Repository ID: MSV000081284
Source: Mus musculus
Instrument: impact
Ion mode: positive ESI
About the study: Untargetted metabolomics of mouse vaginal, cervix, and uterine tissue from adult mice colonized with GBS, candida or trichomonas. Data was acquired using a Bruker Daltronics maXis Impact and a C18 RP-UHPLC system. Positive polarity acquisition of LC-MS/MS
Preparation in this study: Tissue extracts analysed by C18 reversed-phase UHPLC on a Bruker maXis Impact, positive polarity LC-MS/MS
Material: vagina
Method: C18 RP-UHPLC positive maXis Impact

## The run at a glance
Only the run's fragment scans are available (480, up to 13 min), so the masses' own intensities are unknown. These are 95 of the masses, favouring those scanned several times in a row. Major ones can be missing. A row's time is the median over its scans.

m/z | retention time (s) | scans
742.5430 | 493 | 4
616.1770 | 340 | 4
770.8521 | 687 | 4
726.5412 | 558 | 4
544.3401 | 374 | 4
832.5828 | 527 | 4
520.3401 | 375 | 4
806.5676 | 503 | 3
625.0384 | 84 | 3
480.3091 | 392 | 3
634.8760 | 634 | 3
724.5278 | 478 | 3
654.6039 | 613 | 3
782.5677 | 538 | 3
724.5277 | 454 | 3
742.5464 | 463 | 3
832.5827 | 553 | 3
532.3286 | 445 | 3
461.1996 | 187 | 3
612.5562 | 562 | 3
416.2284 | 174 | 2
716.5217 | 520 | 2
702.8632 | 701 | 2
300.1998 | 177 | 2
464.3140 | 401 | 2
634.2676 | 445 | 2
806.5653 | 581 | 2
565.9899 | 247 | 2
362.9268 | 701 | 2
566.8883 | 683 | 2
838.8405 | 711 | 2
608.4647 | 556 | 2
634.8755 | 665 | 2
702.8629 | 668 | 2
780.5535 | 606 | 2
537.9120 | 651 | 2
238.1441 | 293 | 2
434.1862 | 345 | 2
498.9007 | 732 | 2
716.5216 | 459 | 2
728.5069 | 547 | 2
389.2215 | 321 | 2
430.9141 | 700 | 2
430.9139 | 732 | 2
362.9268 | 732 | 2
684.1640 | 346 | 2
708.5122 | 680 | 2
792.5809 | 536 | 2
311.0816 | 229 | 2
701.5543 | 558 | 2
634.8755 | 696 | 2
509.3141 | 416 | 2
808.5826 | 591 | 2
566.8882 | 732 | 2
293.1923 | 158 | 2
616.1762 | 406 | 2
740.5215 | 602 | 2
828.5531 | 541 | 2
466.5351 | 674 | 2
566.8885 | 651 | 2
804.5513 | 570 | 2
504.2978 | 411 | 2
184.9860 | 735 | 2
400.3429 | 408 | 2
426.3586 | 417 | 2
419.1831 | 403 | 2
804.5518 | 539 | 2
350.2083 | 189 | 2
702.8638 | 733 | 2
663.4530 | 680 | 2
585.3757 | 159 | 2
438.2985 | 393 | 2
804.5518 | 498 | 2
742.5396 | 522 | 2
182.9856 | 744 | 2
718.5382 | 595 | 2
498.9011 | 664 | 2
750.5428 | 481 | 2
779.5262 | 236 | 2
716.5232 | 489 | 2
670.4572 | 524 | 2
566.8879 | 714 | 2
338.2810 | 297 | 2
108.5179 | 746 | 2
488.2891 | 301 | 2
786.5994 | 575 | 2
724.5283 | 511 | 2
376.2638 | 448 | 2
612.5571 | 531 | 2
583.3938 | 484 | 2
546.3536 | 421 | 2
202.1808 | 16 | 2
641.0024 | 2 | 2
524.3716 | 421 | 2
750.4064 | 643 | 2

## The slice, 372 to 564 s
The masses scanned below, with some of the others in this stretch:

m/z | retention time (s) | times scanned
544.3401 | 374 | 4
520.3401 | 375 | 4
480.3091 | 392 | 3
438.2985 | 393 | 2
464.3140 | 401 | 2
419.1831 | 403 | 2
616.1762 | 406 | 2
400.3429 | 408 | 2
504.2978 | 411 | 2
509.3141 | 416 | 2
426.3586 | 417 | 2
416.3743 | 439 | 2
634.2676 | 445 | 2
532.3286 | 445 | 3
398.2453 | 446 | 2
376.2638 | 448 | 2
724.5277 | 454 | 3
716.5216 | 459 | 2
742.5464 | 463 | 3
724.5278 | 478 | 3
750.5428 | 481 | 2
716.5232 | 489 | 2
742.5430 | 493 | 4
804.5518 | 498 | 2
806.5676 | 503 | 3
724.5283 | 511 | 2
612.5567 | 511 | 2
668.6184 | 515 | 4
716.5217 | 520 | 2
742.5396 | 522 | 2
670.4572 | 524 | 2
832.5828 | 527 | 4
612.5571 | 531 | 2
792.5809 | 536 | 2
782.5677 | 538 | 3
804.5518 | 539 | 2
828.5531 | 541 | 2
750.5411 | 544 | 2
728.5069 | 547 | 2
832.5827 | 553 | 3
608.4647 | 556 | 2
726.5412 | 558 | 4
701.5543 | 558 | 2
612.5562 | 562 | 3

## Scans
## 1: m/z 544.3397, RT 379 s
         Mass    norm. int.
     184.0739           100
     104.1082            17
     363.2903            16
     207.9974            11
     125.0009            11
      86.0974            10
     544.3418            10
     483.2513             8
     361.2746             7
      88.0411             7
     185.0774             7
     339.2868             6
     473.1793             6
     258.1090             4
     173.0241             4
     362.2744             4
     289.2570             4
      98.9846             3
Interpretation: Likely the lipid LPC 20:4 (C28H50NO7P, [M+H]+).
Fragment ions: 544.3418: C28H51NO7P+ (precursor) | 363.2903: C23H39O3+ | 361.2746: C23H37O3+ | 184.0739: C5H15NO4P+ | 125.0009: C2H6O4P+ | 104.1082: C5H14NO+ | 86.0974: C5H12N+

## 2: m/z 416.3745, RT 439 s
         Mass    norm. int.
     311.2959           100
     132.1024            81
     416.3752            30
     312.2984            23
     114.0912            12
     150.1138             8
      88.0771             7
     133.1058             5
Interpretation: [M+H]+ of C24H49NO4; a weak lead is CCCCCCCCCCCCCCCCCC(=O)OCCN(CCO)CCO or something close to it. Class: Fatty Acyls.
Fragment ions: 416.3752: C24H50NO4+ (precursor) | 311.2959: C20H39O2+ | 150.1138: C6H16NO3+ | 132.1024: C6H14NO2+ | 114.0912: C6H12NO+

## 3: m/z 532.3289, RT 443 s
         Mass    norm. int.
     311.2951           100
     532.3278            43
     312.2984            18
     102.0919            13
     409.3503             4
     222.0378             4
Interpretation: Fragments with one fitting formula: 102.0919 C5H12NO+. Ranked ion formulas (unconfirmed): C27H50NO7S+ 0.21; C31H50NO2S2+ 0.10. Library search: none.

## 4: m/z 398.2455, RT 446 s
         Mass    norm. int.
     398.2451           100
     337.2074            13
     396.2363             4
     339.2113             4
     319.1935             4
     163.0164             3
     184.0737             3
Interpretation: Composition C26H33NNaO+; not identified further. Another ion of the same compound would help confirm this.

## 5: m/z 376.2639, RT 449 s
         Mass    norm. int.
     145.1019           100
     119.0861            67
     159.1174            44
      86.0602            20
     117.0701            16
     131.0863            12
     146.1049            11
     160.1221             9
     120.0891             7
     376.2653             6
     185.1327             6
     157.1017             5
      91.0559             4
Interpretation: Ion formula probably C26H34NO+.
Fragment ions: 376.2653: C26H34NO+ (precursor) | 185.1327: C14H17+ | 159.1174: C12H15+ | 157.1017: C12H13+ | 145.1019: C11H13+ | 131.0863: C10H11+ | 119.0861: C9H11+ | 117.0701: C9H9+ | 86.0602: C4H8NO+

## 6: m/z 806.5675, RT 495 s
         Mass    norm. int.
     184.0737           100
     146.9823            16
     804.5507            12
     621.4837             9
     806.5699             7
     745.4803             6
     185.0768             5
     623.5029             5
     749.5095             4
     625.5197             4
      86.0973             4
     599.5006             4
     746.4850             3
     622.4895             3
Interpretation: Ion C46H81NO8P+, likely [M+H]+ of C46H80NO8P; structure open. This scan alone may not settle the call.
Fragment ions: 806.5699: C46H81NO8P+ (precursor) | 623.5029: C34H72O7P+ | 184.0737: C5H15NO4P+

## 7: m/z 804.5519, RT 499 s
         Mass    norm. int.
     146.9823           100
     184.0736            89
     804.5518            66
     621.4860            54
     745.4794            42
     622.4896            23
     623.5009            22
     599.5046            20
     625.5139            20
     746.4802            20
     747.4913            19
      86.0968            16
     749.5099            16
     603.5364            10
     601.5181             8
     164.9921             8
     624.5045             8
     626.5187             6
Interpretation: Tentatively the lipid PC 36:4 (C44H80NO8P, [M+Na]+).
Fragment ions: 804.5518: C44H80NNaO8P+ (precursor) | 749.5099: C41H75NaO8P+ loss of C3H5N | 745.4794: C41H71NaO8P+ loss of C3H9N | 601.5181: C37H70NaO4+ | 164.9921: C2H7NaO5P+ | 146.9823: C2H5NaO4P+ | 86.0968: C5H12N+

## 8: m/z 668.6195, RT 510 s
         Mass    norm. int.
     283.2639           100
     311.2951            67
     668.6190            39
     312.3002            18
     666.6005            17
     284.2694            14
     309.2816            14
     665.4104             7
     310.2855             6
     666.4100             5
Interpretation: Ranked ion formulas (unconfirmed): C41H82NO5+ 0.63. Under C41H82NO5+: fragments: 311.2951 C20H39O2+, 283.2639 C18H35O2+. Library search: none.

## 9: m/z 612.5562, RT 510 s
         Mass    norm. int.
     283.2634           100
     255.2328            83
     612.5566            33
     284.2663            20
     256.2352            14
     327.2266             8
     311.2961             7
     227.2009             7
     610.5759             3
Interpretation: Ranked ion formulas (unconfirmed): C37H74NO5+ 0.86. Under C37H74NO5+: assigned product ions: 311.2961 C20H39O2+, 283.2634 C18H35O2+, 255.2328 C16H31O2+, 227.2009 C14H27O2+. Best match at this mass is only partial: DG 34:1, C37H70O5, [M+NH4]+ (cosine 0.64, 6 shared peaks).

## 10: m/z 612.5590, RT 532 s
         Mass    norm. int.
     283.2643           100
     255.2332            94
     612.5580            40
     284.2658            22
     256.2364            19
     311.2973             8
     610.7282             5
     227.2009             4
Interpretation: Ranked ion formulas (unconfirmed): C37H74NO5+ 0.37. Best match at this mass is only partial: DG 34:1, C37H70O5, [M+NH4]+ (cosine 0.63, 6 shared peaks).

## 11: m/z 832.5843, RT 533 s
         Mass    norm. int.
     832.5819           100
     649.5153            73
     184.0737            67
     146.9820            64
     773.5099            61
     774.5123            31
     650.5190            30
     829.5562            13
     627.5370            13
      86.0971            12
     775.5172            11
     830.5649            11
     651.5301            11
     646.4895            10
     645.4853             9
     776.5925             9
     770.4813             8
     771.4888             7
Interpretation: Ion formula probably C46H84NNaO8P+.
Fragment ions: 832.5819: C46H84NNaO8P+ (precursor) | 776.5925: C44H84NNaO6P+ loss of C2O2 | 773.5099: C43H75NaO8P+ loss of C3H9N | 146.9820: C2H5NaO4P+ | 86.0971: C5H12N+

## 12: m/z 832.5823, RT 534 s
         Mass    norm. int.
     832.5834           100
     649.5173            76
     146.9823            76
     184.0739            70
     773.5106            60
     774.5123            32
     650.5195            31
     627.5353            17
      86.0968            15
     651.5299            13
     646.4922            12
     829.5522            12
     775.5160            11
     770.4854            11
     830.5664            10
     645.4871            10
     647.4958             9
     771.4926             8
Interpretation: Ion formula probably C46H84NNaO8P+. Class: Glycerophospholipids.
Fragment ions: 832.5834: C46H84NNaO8P+ (precursor) | 773.5106: C43H75NaO8P+ loss of C3H9N | 146.9823: C2H5NaO4P+ | 86.0968: C5H12N+

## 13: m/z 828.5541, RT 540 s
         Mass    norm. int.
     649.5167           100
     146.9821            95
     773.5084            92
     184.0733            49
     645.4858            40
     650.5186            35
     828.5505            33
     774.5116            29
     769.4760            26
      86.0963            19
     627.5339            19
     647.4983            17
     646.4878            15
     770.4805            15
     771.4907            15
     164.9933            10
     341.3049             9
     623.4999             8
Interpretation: Ion formula probably C46H80NNaO8P+.
Fragment ions: 828.5505: C46H80NNaO8P+ (precursor) | 627.5339: C39H72NaO4+ | 341.3049: C21H41O3+ | 164.9933: C2H7NaO5P+ | 146.9821: C2H5NaO4P+ | 86.0963: C5H12N+

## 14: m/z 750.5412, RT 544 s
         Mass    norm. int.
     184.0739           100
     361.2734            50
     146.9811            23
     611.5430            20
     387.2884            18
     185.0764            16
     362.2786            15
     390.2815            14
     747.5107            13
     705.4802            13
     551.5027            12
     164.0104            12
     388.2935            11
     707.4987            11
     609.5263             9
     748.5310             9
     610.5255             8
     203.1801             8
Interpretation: Composition C43H77NO7P+; not identified further.

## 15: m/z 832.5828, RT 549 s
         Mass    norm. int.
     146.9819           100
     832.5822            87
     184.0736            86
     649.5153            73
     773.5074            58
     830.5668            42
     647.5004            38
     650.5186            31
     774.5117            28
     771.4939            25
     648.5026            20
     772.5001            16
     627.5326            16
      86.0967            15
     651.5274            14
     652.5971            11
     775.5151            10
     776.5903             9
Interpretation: Ion formula probably C46H84NNaO8P+. Class: Glycerophospholipids.
Fragment ions: 832.5822: C46H84NNaO8P+ (precursor) | 627.5326: C39H72NaO4+ | 146.9819: C2H5NaO4P+ | 86.0967: C5H12N+

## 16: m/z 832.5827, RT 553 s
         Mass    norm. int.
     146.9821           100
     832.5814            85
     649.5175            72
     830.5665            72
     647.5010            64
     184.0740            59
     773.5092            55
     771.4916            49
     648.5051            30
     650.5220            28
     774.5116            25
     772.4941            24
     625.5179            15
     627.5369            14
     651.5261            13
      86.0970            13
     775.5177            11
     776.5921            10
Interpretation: Losses from the precursor: C3H9N to 773.5092. Fragments with one fitting formula: 86.0970 C5H12N+. No confident formula. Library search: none.

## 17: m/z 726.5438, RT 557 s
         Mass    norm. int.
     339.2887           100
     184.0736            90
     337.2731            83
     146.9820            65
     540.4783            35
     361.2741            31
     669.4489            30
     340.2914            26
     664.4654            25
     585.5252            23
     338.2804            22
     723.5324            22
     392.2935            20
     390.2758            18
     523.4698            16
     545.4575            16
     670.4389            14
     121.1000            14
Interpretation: Ion formula probably C41H77NO7P+. This scan alone may not settle the call.

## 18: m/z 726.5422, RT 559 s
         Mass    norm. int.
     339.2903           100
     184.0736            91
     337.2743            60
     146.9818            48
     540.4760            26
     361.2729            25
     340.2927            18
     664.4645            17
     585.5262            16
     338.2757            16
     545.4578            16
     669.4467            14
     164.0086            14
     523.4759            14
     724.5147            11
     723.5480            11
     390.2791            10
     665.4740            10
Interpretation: Ion formula probably C41H77NO7P+.
Fragment ions: 585.5262: C39H69O3+ | 545.4578: C35H61O4+ | 523.4759: C33H63O4+ | 339.2903: C21H39O3+ | 337.2743: C21H37O3+ | 184.0736: C5H15NO4P+

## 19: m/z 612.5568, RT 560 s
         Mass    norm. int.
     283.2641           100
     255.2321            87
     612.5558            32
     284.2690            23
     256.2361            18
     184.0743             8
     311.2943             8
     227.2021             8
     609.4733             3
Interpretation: Ion C37H74NO5+, likely [M]+ of C37H74NO5; structure open. This scan alone may not settle the call.
Fragment ions: 612.5558: C37H74NO5+ (precursor) | 283.2641: C18H35O2+ | 255.2321: C16H31O2+ | 227.2021: C14H27O2+
Structure candidates for C37H74NO5 [M]+, most likely first: 0.13 CCCCCCCCCCCCCCCC(=O)OCC[N+](C)(CCO)CCOC(=O)CCCCCCCCCCCCC (in silico) | 0.87 other

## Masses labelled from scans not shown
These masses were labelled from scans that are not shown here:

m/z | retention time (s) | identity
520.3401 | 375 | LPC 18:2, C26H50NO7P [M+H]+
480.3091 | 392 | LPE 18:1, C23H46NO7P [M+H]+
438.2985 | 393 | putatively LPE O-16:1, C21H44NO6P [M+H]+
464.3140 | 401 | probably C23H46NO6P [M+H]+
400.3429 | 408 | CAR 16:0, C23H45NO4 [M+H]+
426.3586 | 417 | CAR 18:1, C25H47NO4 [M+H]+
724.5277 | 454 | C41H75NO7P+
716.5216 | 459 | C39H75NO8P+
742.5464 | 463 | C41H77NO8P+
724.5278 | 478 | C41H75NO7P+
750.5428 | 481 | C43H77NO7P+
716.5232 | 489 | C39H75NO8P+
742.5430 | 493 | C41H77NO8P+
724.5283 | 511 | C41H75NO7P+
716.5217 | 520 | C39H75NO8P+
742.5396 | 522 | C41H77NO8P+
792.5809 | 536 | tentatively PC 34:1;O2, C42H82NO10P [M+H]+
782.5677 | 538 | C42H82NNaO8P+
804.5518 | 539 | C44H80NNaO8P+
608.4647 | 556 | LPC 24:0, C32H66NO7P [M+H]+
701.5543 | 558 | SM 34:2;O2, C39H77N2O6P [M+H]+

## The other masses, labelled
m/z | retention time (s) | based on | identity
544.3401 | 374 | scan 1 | likely LPC 20:4, C28H50NO7P [M+H]+
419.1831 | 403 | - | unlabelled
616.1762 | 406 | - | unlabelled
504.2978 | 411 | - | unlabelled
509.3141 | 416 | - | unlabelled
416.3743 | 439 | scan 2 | tentatively CCCCCCCCCCCCCCCCCC(=O)OCCN(CCO)CCO or an isomer, C24H49NO4 [M+H]+, usually a lab contaminant
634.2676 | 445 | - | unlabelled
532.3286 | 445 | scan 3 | unlabelled
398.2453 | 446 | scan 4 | probably C26H33NNaO+
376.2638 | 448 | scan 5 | tentatively C26H34NO+
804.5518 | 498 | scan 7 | tentatively PC 36:4, C44H80NO8P [M+Na]+
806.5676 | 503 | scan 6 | probably C46H80NO8P [M+H]+
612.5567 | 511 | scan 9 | unlabelled
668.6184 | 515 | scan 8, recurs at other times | unlabelled (perhaps background, or a peak's tail)
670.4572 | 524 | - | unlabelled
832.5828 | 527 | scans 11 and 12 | tentatively C46H84NNaO8P+
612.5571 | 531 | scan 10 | unlabelled
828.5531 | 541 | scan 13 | tentatively C46H80NNaO8P+
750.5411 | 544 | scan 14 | probably C43H77NO7P+
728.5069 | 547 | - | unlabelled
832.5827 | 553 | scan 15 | tentatively C46H84NNaO8P+
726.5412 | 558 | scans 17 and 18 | tentatively C41H77NO7P+
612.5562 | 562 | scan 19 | probably C37H74NO5 [M]+